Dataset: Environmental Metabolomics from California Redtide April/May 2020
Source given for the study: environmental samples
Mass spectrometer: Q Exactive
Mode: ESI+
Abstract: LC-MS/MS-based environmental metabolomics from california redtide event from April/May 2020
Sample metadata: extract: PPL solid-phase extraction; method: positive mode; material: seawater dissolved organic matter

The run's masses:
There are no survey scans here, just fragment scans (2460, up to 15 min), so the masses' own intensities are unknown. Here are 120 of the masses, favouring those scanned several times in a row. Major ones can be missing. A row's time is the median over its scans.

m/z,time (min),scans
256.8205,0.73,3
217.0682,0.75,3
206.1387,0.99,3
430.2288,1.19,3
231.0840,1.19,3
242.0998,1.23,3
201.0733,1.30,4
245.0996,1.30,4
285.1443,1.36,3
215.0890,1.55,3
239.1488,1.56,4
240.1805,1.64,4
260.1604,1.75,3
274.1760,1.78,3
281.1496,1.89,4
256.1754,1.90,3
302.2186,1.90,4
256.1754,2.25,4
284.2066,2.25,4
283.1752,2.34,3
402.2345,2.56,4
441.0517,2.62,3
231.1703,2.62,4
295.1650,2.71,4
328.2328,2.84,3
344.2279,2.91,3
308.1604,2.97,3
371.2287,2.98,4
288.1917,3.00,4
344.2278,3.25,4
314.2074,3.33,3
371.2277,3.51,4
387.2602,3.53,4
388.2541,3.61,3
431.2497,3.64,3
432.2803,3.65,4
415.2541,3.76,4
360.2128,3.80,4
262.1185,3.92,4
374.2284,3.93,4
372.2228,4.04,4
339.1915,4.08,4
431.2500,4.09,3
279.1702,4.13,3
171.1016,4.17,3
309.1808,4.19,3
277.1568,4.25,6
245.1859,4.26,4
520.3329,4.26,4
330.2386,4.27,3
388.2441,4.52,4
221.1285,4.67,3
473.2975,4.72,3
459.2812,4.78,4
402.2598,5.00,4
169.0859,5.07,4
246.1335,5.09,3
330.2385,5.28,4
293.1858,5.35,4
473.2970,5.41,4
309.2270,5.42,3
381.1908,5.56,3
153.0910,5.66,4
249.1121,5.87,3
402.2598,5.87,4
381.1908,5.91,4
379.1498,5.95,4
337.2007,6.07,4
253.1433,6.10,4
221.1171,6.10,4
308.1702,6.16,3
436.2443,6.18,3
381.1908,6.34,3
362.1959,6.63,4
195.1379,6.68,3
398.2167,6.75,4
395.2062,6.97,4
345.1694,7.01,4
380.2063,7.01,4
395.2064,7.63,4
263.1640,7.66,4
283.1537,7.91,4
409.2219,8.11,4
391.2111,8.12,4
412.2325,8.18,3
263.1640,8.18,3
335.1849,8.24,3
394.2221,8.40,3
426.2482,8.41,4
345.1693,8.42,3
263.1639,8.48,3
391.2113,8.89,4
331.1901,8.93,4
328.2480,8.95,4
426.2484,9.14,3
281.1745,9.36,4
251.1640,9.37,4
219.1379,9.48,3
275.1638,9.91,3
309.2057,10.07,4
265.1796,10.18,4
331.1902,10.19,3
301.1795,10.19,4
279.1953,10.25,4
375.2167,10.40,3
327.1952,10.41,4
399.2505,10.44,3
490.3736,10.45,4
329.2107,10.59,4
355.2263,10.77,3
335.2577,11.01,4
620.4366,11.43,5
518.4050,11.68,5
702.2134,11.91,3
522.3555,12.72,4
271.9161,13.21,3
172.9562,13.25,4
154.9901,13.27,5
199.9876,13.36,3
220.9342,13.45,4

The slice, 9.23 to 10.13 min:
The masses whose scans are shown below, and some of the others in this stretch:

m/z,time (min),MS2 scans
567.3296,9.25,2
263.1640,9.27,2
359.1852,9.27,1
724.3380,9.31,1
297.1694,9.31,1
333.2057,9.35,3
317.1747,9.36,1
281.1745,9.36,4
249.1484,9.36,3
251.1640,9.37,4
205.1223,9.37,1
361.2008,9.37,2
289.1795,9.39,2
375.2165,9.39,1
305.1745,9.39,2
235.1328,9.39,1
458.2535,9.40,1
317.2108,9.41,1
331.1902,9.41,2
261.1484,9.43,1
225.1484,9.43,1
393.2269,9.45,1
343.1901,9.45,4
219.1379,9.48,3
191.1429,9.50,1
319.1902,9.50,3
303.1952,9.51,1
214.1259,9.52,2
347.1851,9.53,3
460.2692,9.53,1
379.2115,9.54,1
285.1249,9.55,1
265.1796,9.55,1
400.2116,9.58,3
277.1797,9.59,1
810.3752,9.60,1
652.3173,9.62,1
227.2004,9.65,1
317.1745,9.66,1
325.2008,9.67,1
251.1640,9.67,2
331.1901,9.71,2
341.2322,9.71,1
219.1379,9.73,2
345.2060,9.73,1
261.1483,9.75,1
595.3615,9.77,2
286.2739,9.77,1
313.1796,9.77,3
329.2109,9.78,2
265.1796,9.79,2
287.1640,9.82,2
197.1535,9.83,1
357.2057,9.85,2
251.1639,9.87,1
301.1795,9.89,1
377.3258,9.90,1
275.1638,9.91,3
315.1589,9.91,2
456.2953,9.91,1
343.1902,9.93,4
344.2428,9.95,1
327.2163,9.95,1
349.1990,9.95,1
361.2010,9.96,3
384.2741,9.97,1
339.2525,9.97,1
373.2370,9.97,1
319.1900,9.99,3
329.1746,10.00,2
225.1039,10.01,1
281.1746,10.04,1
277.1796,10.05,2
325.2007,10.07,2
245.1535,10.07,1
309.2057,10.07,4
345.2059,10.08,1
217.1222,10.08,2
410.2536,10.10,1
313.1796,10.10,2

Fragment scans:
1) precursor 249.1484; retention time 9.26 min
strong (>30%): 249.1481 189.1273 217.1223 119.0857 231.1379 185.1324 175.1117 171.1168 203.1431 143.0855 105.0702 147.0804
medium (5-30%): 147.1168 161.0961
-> The ion is C15H21O3+.
Peaks:
105.0702 C8H9+ (C7H12O3 lost)
119.0857 C9H11+ (C6H10O3 lost)
143.0855 C11H11+ (C4H10O3 lost)
147.0804 C10H11O+ (C5H10O2 lost)
147.1168 C11H15+ (C4H6O3 lost)
161.0961 C11H13O+ (C4H8O2 lost)
171.1168 C13H15+ (C2H6O3 lost)
175.1117 C12H15O+ (C3H6O2 lost)
185.1324 C14H17+ (CH2O2 + H2O lost)
189.1273 C13H17O+ (C2H4O2 lost)
203.1431 C14H19O+ (CH2O2 lost)
217.1223 C14H17O2+ (CH4O lost)
231.1379 C15H19O2+ (H2O lost)
249.1481 C15H21O3+ precursor

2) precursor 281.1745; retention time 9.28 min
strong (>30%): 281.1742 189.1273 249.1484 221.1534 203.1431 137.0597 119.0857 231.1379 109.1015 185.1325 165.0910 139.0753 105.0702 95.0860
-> The ion is C16H25O4+.
Peaks:
95.0860 C7H11+ (C9H14O4 lost)
105.0702 C8H9+ (C8H16O4 lost)
109.1015 C8H13+ (C8H12O4 lost)
119.0857 C9H11+ (C7H14O4 lost)
137.0597 C8H9O2+ (C8H16O2 lost)
139.0753 C8H11O2+ (C8H14O2 lost)
165.0910 C10H13O2+ (C6H12O2 lost)
185.1325 C14H17+
189.1273 C13H17O+ (C3H8O3 lost)
203.1431 C14H19O+ (C2H6O3 lost)
221.1534 C14H21O2+ (C2H4O2 lost)
231.1379 C15H19O2+
249.1484 C15H21O3+ (CH4O lost)
281.1742 C16H25O4+ precursor

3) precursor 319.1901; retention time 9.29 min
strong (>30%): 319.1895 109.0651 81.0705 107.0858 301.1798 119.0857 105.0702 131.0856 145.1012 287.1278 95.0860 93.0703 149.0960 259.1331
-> The ion is C19H27O4+.
Peaks:
81.0705 C6H9+
93.0703 C7H9+
95.0860 C7H11+
105.0702 C8H9+
107.0858 C8H11+
109.0651 C7H9O+
119.0857 C9H11+
149.0960 C10H13O+ (C9H14O3 lost)
259.1331 C16H19O3+ (C3H8O lost)
301.1798 C19H25O3+ (H2O lost)
319.1895 C19H27O4+ precursor

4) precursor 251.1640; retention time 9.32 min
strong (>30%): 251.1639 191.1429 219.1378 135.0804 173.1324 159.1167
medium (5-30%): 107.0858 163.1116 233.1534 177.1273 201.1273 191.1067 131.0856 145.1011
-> Ion C15H23O3+, likely [M+H]+ of C15H22O3; structure open.
Peaks:
107.0858 C8H11+ (C7H12O3 lost)
159.1167 C12H15+ (C3H8O3 lost)
163.1116 C11H15O+ (C4H8O2 lost)
173.1324 C13H17+ (C2H6O3 lost)
177.1273 C12H17O+ (C3H6O2 lost)
191.1067 C12H15O2+ (C3H8O lost)
191.1429 C13H19O+ (C2H4O2 lost)
201.1273 C14H17O+
219.1378 C14H19O2+ (CH4O lost)
233.1534 C15H21O2+ (H2O lost)
251.1639 C15H23O3+ precursor

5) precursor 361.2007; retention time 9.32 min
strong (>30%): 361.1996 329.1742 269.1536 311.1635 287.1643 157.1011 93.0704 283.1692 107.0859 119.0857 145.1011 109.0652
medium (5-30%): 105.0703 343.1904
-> The ion is C21H29O5+.
Peaks:
93.0704 C7H9+
105.0703 C8H9+
107.0859 C8H11+
109.0652 C7H9O+
119.0857 C9H11+
157.1011 C12H13+
269.1536 C18H21O2+ (C3H8O3 lost)
283.1692 C19H23O2+ (C2H6O3 lost)
287.1643 C18H23O3+ (C3H6O2 lost)
311.1635 C20H23O3+
329.1742 C20H25O4+ (CH4O lost)
343.1904 C21H27O4+ (H2O lost)
361.1996 C21H29O5+ precursor

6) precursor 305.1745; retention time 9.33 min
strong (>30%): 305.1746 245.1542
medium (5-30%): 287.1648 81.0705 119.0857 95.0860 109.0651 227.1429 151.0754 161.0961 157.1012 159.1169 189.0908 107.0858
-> The ion is C18H25O4+.
Peaks:
81.0705 C6H9+
95.0860 C7H11+
107.0858 C8H11+ (C10H14O4 lost)
109.0651 C7H9O+ (C11H16O3 lost)
119.0857 C9H11+ (C9H14O4 lost)
151.0754 C9H11O2+ (C9H14O2 lost)
157.1012 C12H13+ (C6H12O4 lost)
159.1169 C12H15+ (C6H10O4 lost)
161.0961 C11H13O+ (C7H12O3 lost)
189.0908 C12H13O2+ (C6H12O2 lost)
227.1429 C16H19O+ (C2H6O3 lost)
245.1542 C16H21O2+ (C2H4O2 lost)
287.1648 C18H23O3+ (H2O lost)
305.1746 C18H25O4+ precursor

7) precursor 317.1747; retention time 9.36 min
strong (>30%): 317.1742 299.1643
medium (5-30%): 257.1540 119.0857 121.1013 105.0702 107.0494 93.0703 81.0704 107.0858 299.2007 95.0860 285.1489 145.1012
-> The ion is C19H25O4+.
Peaks:
81.0704 C6H9+
93.0703 C7H9+
95.0860 C7H11+
105.0702 C8H9+
107.0494 C7H7O+
107.0858 C8H11+
119.0857 C9H11+ (C10H14O4 lost)
257.1540 C17H21O2+ (C2H4O2 lost)
285.1489 C18H21O3+ (CH4O lost)
299.1643 C19H23O3+ (H2O lost)
317.1742 C19H25O4+ precursor

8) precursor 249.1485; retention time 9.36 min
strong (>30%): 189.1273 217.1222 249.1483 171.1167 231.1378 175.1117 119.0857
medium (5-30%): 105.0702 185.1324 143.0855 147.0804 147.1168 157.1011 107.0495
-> The ion is C15H21O3+.
Peaks:
105.0702 C8H9+ (C7H12O3 lost)
107.0495 C7H7O+ (C8H14O2 lost)
119.0857 C9H11+ (C6H10O3 lost)
143.0855 C11H11+ (C4H10O3 lost)
147.0804 C10H11O+ (C5H10O2 lost)
147.1168 C11H15+ (C4H6O3 lost)
157.1011 C12H13+ (C3H8O3 lost)
171.1167 C13H15+ (C2H6O3 lost)
175.1117 C12H15O+ (C3H6O2 lost)
185.1324 C14H17+ (CH2O2 + H2O lost)
189.1273 C13H17O+ (C2H4O2 lost)
217.1222 C14H17O2+ (CH4O lost)
231.1378 C15H19O2+ (H2O lost)
249.1483 C15H21O3+ precursor

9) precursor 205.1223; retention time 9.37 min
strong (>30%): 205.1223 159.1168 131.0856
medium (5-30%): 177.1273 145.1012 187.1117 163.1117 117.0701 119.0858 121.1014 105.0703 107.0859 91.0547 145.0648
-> The ion is C13H17O2+.
Peaks:
91.0547 C7H7+ (C6H10O2 lost)
105.0703 C8H9+ (C5H8O2 lost)
107.0859 C8H11+ (C5H6O2 lost)
117.0701 C9H9+ (C4H8O2 lost)
119.0858 C9H11+ (C4H6O2 lost)
145.0648 C10H9O+ (C3H8O lost)
159.1168 C12H15+ (CH2O2 lost)
163.1117 C11H15O+ (C2H2O lost)
177.1273 C12H17O+ (CO lost)
187.1117 C13H15O+ (H2O lost)
205.1223 C13H17O2+ precursor

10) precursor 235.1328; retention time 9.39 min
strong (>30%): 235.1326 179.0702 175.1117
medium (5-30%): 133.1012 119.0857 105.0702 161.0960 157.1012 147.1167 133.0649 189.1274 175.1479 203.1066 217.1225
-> Ion C14H19O3+, likely [M+H]+ of C14H18O3; structure open.
Peaks:
105.0702 C8H9+ (C6H10O3 lost)
119.0857 C9H11+ (C5H8O3 lost)
133.0649 C9H9O+ (C5H10O2 lost)
147.1167 C11H15+ (C3H4O3 lost)
157.1012 C12H13+ (C2H6O3 lost)
161.0960 C11H13O+ (C3H6O2 lost)
175.1117 C12H15O+ (C2H4O2 lost)
179.0702 C10H11O3+ (C4H8 lost)
189.1274 C13H17O+ (CH2O2 lost)
203.1066 C13H15O2+ (CH4O lost)
217.1225 C14H17O2+ (H2O lost)
235.1326 C14H19O3+ precursor

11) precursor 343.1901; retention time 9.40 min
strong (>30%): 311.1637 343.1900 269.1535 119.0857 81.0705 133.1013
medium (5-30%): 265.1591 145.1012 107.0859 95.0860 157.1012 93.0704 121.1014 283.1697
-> The ion is C21H27O4+.
Peaks:
81.0705 C6H9+
93.0704 C7H9+
95.0860 C7H11+
107.0859 C8H11+
119.0857 C9H11+
157.1012 C12H13+ (C9H14O4 lost)
265.1591 C19H21O+ (C2H6O3 lost)
269.1535 C18H21O2+ (C3H6O2 lost)
283.1697 C19H23O2+ (C2H4O2 lost)
311.1637 C20H23O3+ (CH4O lost)
343.1900 C21H27O4+ precursor

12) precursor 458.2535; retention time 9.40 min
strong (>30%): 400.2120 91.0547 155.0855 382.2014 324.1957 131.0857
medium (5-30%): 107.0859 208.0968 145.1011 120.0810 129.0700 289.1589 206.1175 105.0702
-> The ion is C26H36NO6+.
Peaks:
91.0547 C7H7+
105.0702 C8H9+
107.0859 C8H11+
120.0810 C8H10N+
129.0700 C10H9+
155.0855 C12H11+
206.1175 C12H16NO2+
208.0968 C11H14NO3+
324.1957 C21H26NO2+ (C5H10O4 lost)
382.2014 C23H28NO4+ (C3H8O2 lost)
400.2120 C23H30NO5+ (C3H6O lost)

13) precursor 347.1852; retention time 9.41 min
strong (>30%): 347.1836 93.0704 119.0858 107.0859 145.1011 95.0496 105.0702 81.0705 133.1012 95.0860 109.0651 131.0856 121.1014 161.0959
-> The ion is C20H27O5+.
Peaks:
81.0705 C6H9+
93.0704 C7H9+
95.0496 C6H7O+
95.0860 C7H11+
105.0702 C8H9+
107.0859 C8H11+
109.0651 C7H9O+
119.0858 C9H11+
161.0959 C11H13O+ (C9H14O4 lost)
347.1836 C20H27O5+ precursor

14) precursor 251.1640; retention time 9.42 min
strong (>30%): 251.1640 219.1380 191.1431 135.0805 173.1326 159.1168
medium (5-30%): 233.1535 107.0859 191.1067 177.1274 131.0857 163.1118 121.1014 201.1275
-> Ion C15H23O3+, likely [M+H]+ of C15H22O3; structure open.
Peaks:
107.0859 C8H11+ (C7H12O3 lost)
159.1168 C12H15+ (C3H8O3 lost)
163.1118 C11H15O+ (C4H8O2 lost)
173.1326 C13H17+ (C2H6O3 lost)
177.1274 C12H17O+ (C3H6O2 lost)
191.1067 C12H15O2+ (C3H8O lost)
191.1431 C13H19O+ (C2H4O2 lost)
201.1275 C14H17O+
219.1380 C14H19O2+ (CH4O lost)
233.1535 C15H21O2+ (H2O lost)
251.1640 C15H23O3+ precursor

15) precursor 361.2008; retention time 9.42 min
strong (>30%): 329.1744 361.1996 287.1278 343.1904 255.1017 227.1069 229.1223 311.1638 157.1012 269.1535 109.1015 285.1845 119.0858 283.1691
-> The ion is C21H29O5+.
Peaks:
109.1015 C8H13+
119.0858 C9H11+
157.1012 C12H13+
227.1069 C15H15O2+ (C6H14O3 lost)
229.1223 C15H17O2+ (C6H12O3 lost)
269.1535 C18H21O2+ (C3H8O3 lost)
283.1691 C19H23O2+ (C2H6O3 lost)
285.1845 C19H25O2+ (C2H4O3 lost)
287.1278 C17H19O4+ (C4H10O lost)
311.1638 C20H23O3+
329.1744 C20H25O4+ (CH4O lost)
343.1904 C21H27O4+ (H2O lost)
361.1996 C21H29O5+ precursor

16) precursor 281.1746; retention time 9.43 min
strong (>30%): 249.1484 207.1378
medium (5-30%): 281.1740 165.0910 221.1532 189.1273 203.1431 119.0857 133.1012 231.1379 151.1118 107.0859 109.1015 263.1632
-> The ion is C16H25O4+.
Peaks:
107.0859 C8H11+ (C8H14O4 lost)
109.1015 C8H13+ (C8H12O4 lost)
119.0857 C9H11+ (C7H14O4 lost)
151.1118 C10H15O+ (C6H10O3 lost)
165.0910 C10H13O2+ (C6H12O2 lost)
189.1273 C13H17O+ (C3H8O3 lost)
203.1431 C14H19O+ (C2H6O3 lost)
207.1378 C13H19O2+ (C3H6O2 lost)
221.1532 C14H21O2+ (C2H4O2 lost)
231.1379 C15H19O2+
249.1484 C15H21O3+ (CH4O lost)
281.1740 C16H25O4+ precursor

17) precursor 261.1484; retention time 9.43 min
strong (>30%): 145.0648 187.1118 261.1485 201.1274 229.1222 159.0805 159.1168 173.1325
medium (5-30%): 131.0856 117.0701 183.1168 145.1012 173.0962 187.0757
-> The ion is C16H21O3+.
Peaks:
117.0701 C9H9+ (C7H12O3 lost)
145.0648 C10H9O+ (C6H12O2 lost)
159.0805 C11H11O+ (C5H10O2 lost)
159.1168 C12H15+ (C4H6O3 lost)
173.0962 C12H13O+ (C4H8O2 lost)
173.1325 C13H17+ (C3H4O3 lost)
183.1168 C14H15+ (C2H6O3 lost)
187.0757 C12H11O2+ (C4H10O lost)
187.1118 C13H15O+ (C3H6O2 lost)
201.1274 C14H17O+ (C2H4O2 lost)
229.1222 C15H17O2+ (CH4O lost)
261.1485 C16H21O3+ precursor

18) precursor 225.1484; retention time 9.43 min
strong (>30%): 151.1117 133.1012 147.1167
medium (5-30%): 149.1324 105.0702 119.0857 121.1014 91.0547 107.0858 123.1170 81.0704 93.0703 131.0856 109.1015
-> Ion C13H21O3+, likely [M+H]+ of C13H20O3; structure open.
Structure candidates for C13H20O3 [M+H]+, most likely first:
Methyl jasmonate, CCC=CCC1C(=O)CCC1CC(=O)OC: 43%
other: 57%
Peaks:
81.0704 C6H9+ (C7H12O3 lost)
91.0547 C7H7+ (C6H14O3 lost)
93.0703 C7H9+ (C6H12O3 lost)
105.0702 C8H9+ (C5H12O3 lost)
107.0858 C8H11+ (C5H10O3 lost)
109.1015 C8H13+ (C5H8O3 lost)
119.0857 C9H11+ (C4H10O3 lost)
123.1170 C9H15+ (C4H6O3 lost)
147.1167 C11H15+ (C2H6O3 lost)
149.1324 C11H17+ (C2H4O3 lost)
151.1117 C10H15O+ (C3H6O2 lost)

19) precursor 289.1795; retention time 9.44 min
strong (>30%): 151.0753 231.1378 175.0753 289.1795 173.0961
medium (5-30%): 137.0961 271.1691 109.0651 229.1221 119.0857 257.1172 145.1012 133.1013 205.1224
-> The ion is C18H25O3+.
Peaks:
109.0651 C7H9O+ (C11H16O2 lost)
119.0857 C9H11+ (C9H14O3 lost)
137.0961 C9H13O+ (C9H12O2 lost)
151.0753 C9H11O2+ (C9H14O lost)
173.0961 C12H13O+ (C6H12O2 lost)
175.0753 C11H11O2+ (C7H14O lost)
205.1224 C13H17O2+ (C5H8O lost)
229.1221 C15H17O2+ (C3H8O lost)
231.1378 C15H19O2+ (C3H6O lost)
271.1691 C18H23O2+ (H2O lost)
289.1795 C18H25O3+ precursor

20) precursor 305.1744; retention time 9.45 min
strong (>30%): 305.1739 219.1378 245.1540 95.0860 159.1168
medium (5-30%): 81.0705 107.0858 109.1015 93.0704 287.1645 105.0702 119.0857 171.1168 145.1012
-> The ion is C18H25O4+.
Peaks:
81.0705 C6H9+
93.0704 C7H9+
95.0860 C7H11+
105.0702 C8H9+
107.0858 C8H11+ (C10H14O4 lost)
109.1015 C8H13+ (C10H12O4 lost)
119.0857 C9H11+ (C9H14O4 lost)
159.1168 C12H15+ (C6H10O4 lost)
171.1168 C13H15+ (C5H10O4 lost)
219.1378 C14H19O2+ (C4H6O2 lost)
245.1540 C16H21O2+ (C2H4O2 lost)
287.1645 C18H23O3+ (H2O lost)
305.1739 C18H25O4+ precursor

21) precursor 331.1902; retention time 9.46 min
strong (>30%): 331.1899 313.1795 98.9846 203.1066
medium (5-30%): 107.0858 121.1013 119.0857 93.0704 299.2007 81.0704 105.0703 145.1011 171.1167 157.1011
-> The ion is C20H27O4+.
Peaks:
81.0704 C6H9+
93.0704 C7H9+
105.0703 C8H9+
107.0858 C8H11+
119.0857 C9H11+
157.1011 C12H13+ (C8H14O4 lost)
171.1167 C13H15+ (C7H12O4 lost)
203.1066 C13H15O2+ (C7H12O2 lost)
313.1795 C20H25O3+ (H2O lost)
331.1899 C20H27O4+ precursor

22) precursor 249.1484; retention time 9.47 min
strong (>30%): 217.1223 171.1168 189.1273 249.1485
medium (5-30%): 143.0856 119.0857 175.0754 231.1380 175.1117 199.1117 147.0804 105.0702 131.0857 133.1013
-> The ion is C15H21O3+.
Peaks:
105.0702 C8H9+ (C7H12O3 lost)
119.0857 C9H11+ (C6H10O3 lost)
143.0856 C11H11+ (C4H10O3 lost)
147.0804 C10H11O+ (C5H10O2 lost)
171.1168 C13H15+ (C2H6O3 lost)
175.0754 C11H11O2+ (C4H10O lost)
175.1117 C12H15O+ (C3H6O2 lost)
189.1273 C13H17O+ (C2H4O2 lost)
199.1117 C14H15O+
217.1223 C14H17O2+ (CH4O lost)
231.1380 C15H19O2+ (H2O lost)
249.1485 C15H21O3+ precursor

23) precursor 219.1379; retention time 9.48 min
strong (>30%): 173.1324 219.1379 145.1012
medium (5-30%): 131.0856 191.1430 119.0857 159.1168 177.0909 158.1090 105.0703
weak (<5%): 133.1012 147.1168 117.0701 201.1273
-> The ion is C14H19O2+.
Peaks:
105.0703 C8H9+ (C6H10O2 lost)
117.0701 C9H9+ (C5H10O2 lost)
119.0857 C9H11+ (C5H8O2 lost)
147.1168 C11H15+ (C3H4O2 lost)
159.1168 C12H15+ (C2H4O2 lost)
173.1324 C13H17+ (CH2O2 lost)
177.0909 C11H13O2+ (C3H6 lost)
191.1430 C13H19O+ (CO lost)
219.1379 C14H19O2+ precursor

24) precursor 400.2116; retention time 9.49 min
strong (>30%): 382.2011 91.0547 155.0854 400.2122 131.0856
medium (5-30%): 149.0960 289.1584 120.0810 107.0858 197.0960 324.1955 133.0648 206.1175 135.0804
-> The ion is C23H30NO5+.
Peaks:
91.0547 C7H7+
107.0858 C8H11+
120.0810 C8H10N+
133.0648 C9H9O+
149.0960 C10H13O+
155.0854 C12H11+
197.0960 C14H13O+
206.1175 C12H16NO2+ (C11H14O3 lost)
289.1584 C21H21O+
324.1955 C21H26NO2+ (C2H4O3 lost)
382.2011 C23H28NO4+ (H2O lost)
400.2122 C23H30NO5+ precursor

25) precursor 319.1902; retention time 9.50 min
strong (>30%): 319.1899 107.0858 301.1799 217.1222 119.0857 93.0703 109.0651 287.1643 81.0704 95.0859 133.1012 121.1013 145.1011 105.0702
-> The ion is C19H27O4+.
Peaks:
81.0704 C6H9+
93.0703 C7H9+
95.0859 C7H11+
105.0702 C8H9+
107.0858 C8H11+
109.0651 C7H9O+
119.0857 C9H11+
217.1222 C14H17O2+ (C5H10O2 lost)
287.1643 C18H23O3+ (CH4O lost)
301.1799 C19H25O3+ (H2O lost)
319.1899 C19H27O4+ precursor

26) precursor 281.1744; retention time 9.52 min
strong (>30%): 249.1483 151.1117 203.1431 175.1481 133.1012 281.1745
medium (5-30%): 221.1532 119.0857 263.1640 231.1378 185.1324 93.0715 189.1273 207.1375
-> The ion is C16H25O4+.
Peaks:
119.0857 C9H11+ (C7H14O4 lost)
151.1117 C10H15O+ (C6H10O3 lost)
175.1481 C13H19+ (C3H6O4 lost)
185.1324 C14H17+
189.1273 C13H17O+ (C3H8O3 lost)
203.1431 C14H19O+ (C2H6O3 lost)
207.1375 C13H19O2+ (C3H6O2 lost)
221.1532 C14H21O2+ (C2H4O2 lost)
231.1378 C15H19O2+
249.1483 C15H21O3+ (CH4O lost)
263.1640 C16H23O3+ (H2O lost)
281.1745 C16H25O4+ precursor

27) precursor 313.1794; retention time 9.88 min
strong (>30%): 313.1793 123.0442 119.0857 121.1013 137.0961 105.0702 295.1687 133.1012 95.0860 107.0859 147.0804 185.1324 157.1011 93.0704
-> The ion is C20H25O3+.
Peaks:
93.0704 C7H9+
95.0860 C7H11+
105.0702 C8H9+
107.0859 C8H11+
119.0857 C9H11+ (C11H14O3 lost)
123.0442 C7H7O2+ (C13H18O lost)
137.0961 C9H13O+ (C11H12O2 lost)
147.0804 C10H11O+ (C10H14O2 lost)
157.1011 C12H13+ (C8H12O3 lost)
185.1324 C14H17+ (C6H8O3 lost)
295.1687 C20H23O2+ (H2O lost)
313.1793 C20H25O3+ precursor

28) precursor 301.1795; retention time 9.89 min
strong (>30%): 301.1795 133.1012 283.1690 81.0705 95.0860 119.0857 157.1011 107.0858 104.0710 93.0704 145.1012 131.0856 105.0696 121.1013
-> The ion is C19H25O3+.
Peaks:
81.0705 C6H9+
93.0704 C7H9+
95.0860 C7H11+
105.0696 C8H9+ (C11H16O3 lost)
107.0858 C8H11+ (C11H14O3 lost)
119.0857 C9H11+ (C10H14O3 lost)
157.1011 C12H13+ (C7H12O3 lost)
283.1690 C19H23O2+ (H2O lost)
301.1795 C19H25O3+ precursor

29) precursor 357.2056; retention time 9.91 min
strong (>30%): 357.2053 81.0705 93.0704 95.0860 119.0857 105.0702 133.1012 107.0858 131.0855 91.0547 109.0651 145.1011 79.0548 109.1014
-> The ion is C22H29O4+. Likely class: Prenol lipids.
Peaks:
79.0548 C6H7+
81.0705 C6H9+
91.0547 C7H7+
93.0704 C7H9+
95.0860 C7H11+
105.0702 C8H9+
107.0858 C8H11+
109.0651 C7H9O+
109.1014 C8H13+
119.0857 C9H11+
357.2053 C22H29O4+ precursor

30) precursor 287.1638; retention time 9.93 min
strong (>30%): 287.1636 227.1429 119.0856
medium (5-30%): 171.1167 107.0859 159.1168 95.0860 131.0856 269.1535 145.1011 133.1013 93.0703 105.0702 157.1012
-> The ion is C18H23O3+.
Peaks:
93.0703 C7H9+ (C11H14O3 lost)
95.0860 C7H11+ (C11H12O3 lost)
105.0702 C8H9+ (C10H14O3 lost)
107.0859 C8H11+ (C10H12O3 lost)
119.0856 C9H11+ (C9H12O3 lost)
157.1012 C12H13+ (C6H10O3 lost)
159.1168 C12H15+ (C6H8O3 lost)
171.1167 C13H15+ (C5H8O3 lost)
227.1429 C16H19O+ (C2H4O2 lost)
269.1535 C18H21O2+ (H2O lost)
287.1636 C18H23O3+ precursor

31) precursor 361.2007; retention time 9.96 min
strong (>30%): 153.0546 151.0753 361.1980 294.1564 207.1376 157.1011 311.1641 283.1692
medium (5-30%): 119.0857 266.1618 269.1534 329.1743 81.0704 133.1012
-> The ion is C21H29O5+.
Peaks:
81.0704 C6H9+
119.0857 C9H11+
151.0753 C9H11O2+
153.0546 C8H9O3+
157.1011 C12H13+
207.1376 C13H19O2+ (C8H10O3 lost)
269.1534 C18H21O2+ (C3H8O3 lost)
283.1692 C19H23O2+ (C2H6O3 lost)
311.1641 C20H23O3+
329.1743 C20H25O4+ (CH4O lost)
361.1980 C21H29O5+ precursor

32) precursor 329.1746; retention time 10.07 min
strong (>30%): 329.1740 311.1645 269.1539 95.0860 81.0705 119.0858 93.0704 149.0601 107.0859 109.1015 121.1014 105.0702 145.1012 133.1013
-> The ion is C20H25O4+.
Peaks:
81.0705 C6H9+
93.0704 C7H9+
95.0860 C7H11+
105.0702 C8H9+
107.0859 C8H11+
109.1015 C8H13+
119.0858 C9H11+
149.0601 C9H9O2+ (C11H16O2 lost)
269.1539 C18H21O2+ (C2H4O2 lost)
311.1645 C20H23O3+ (H2O lost)
329.1740 C20H25O4+ precursor

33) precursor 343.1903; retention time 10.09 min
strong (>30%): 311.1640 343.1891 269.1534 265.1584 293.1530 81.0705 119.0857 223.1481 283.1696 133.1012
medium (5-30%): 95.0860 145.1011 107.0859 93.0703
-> The ion is C21H27O4+.
Peaks:
81.0705 C6H9+
93.0703 C7H9+
95.0860 C7H11+
107.0859 C8H11+
119.0857 C9H11+
223.1481 C17H19+ (C4H8O4 lost)
265.1584 C19H21O+ (C2H6O3 lost)
269.1534 C18H21O2+ (C3H6O2 lost)
283.1696 C19H23O2+ (C2H4O2 lost)
293.1530 C20H21O2+
311.1640 C20H23O3+ (CH4O lost)
343.1891 C21H27O4+ precursor

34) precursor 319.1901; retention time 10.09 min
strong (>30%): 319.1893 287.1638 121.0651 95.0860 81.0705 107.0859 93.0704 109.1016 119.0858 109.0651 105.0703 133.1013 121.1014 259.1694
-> The ion is C19H27O4+.
Peaks:
81.0705 C6H9+
93.0704 C7H9+
95.0860 C7H11+
105.0703 C8H9+
107.0859 C8H11+
109.0651 C7H9O+
109.1016 C8H13+
119.0858 C9H11+
121.0651 C8H9O+ (C11H18O3 lost)
259.1694 C17H23O2+ (C2H4O2 lost)
287.1638 C18H23O3+ (CH4O lost)
319.1893 C19H27O4+ precursor

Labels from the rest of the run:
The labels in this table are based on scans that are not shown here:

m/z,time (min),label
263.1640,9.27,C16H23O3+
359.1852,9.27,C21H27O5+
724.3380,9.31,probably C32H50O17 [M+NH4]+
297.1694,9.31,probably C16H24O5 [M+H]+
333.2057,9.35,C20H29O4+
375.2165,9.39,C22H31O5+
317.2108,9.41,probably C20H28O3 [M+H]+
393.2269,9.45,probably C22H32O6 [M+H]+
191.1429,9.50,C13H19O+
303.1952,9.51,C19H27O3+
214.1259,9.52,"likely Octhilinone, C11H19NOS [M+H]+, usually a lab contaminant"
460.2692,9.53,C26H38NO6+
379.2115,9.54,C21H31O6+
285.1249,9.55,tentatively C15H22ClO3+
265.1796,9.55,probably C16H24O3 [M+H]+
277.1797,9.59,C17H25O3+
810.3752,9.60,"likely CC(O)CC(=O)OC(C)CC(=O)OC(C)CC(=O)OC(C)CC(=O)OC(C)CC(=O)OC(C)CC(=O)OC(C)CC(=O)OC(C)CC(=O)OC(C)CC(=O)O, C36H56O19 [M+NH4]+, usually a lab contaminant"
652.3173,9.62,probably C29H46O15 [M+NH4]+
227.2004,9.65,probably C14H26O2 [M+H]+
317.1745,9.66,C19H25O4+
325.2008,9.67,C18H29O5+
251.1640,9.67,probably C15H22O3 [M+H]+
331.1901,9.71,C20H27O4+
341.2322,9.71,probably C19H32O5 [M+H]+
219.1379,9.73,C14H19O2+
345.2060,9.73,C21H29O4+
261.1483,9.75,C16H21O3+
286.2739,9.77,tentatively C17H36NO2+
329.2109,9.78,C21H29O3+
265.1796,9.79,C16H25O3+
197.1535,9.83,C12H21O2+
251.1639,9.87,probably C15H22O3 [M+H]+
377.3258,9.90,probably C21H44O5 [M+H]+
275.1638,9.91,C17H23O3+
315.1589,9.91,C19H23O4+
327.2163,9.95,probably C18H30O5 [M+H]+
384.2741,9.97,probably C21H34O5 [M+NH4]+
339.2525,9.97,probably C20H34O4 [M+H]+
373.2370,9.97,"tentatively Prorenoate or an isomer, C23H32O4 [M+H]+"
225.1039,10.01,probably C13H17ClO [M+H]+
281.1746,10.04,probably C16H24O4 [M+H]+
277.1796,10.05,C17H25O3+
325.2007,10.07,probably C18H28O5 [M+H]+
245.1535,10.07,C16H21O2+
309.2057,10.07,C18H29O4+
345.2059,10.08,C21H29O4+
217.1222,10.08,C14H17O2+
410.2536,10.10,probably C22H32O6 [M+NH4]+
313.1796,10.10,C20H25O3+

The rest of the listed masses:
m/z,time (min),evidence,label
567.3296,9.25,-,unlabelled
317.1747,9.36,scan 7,C19H25O4+
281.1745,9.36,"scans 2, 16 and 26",C16H25O4+
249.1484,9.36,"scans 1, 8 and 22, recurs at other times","C15H21O3+ (perhaps background, or a peak's tail)"
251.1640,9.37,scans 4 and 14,probably C15H22O3 [M+H]+
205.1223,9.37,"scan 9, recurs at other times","C13H17O2+ (perhaps background, or a peak's tail)"
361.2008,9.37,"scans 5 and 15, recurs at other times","C21H29O5+ (perhaps background, or a peak's tail)"
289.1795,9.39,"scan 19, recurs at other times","C18H25O3+ (perhaps background, or a peak's tail)"
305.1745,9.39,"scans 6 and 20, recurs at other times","C18H25O4+ (perhaps background, or a peak's tail)"
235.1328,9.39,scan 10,probably C14H18O3 [M+H]+
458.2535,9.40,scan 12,C26H36NO6+
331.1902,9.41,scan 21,C20H27O4+
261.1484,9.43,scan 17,C16H21O3+
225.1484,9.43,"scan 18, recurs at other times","probably C13H20O3 [M+H]+ (perhaps background, or a peak's tail)"
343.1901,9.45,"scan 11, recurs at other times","C21H27O4+ (perhaps background, or a peak's tail)"
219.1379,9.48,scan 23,C14H19O2+
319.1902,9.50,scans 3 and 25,C19H27O4+
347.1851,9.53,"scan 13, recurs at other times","C20H27O5+ (perhaps background, or a peak's tail)"
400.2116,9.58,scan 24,C23H30NO5+
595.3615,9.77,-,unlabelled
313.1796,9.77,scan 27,C20H25O3+
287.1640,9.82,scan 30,C18H23O3+
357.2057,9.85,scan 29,C22H29O4+
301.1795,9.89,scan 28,C19H25O3+
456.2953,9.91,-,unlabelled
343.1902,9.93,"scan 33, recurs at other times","C21H27O4+ (perhaps background, or a peak's tail)"
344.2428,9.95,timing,probably [M+NH4]+ of the molecule that gives 327.2163 (C18H30O5)
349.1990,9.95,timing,probably [M+Na]+ of the molecule that gives 327.2163 (C18H30O5)
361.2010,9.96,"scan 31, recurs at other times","C21H29O5+ (perhaps background, or a peak's tail)"
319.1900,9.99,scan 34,C19H27O4+
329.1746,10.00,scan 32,C20H25O4+

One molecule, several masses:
- At 9.95 min, 3 masses probably come from one molecule, C18H30O5: 327.2163 [M+H]+, 349.1990 [M+Na]+ and 344.2428 [M+NH4]+.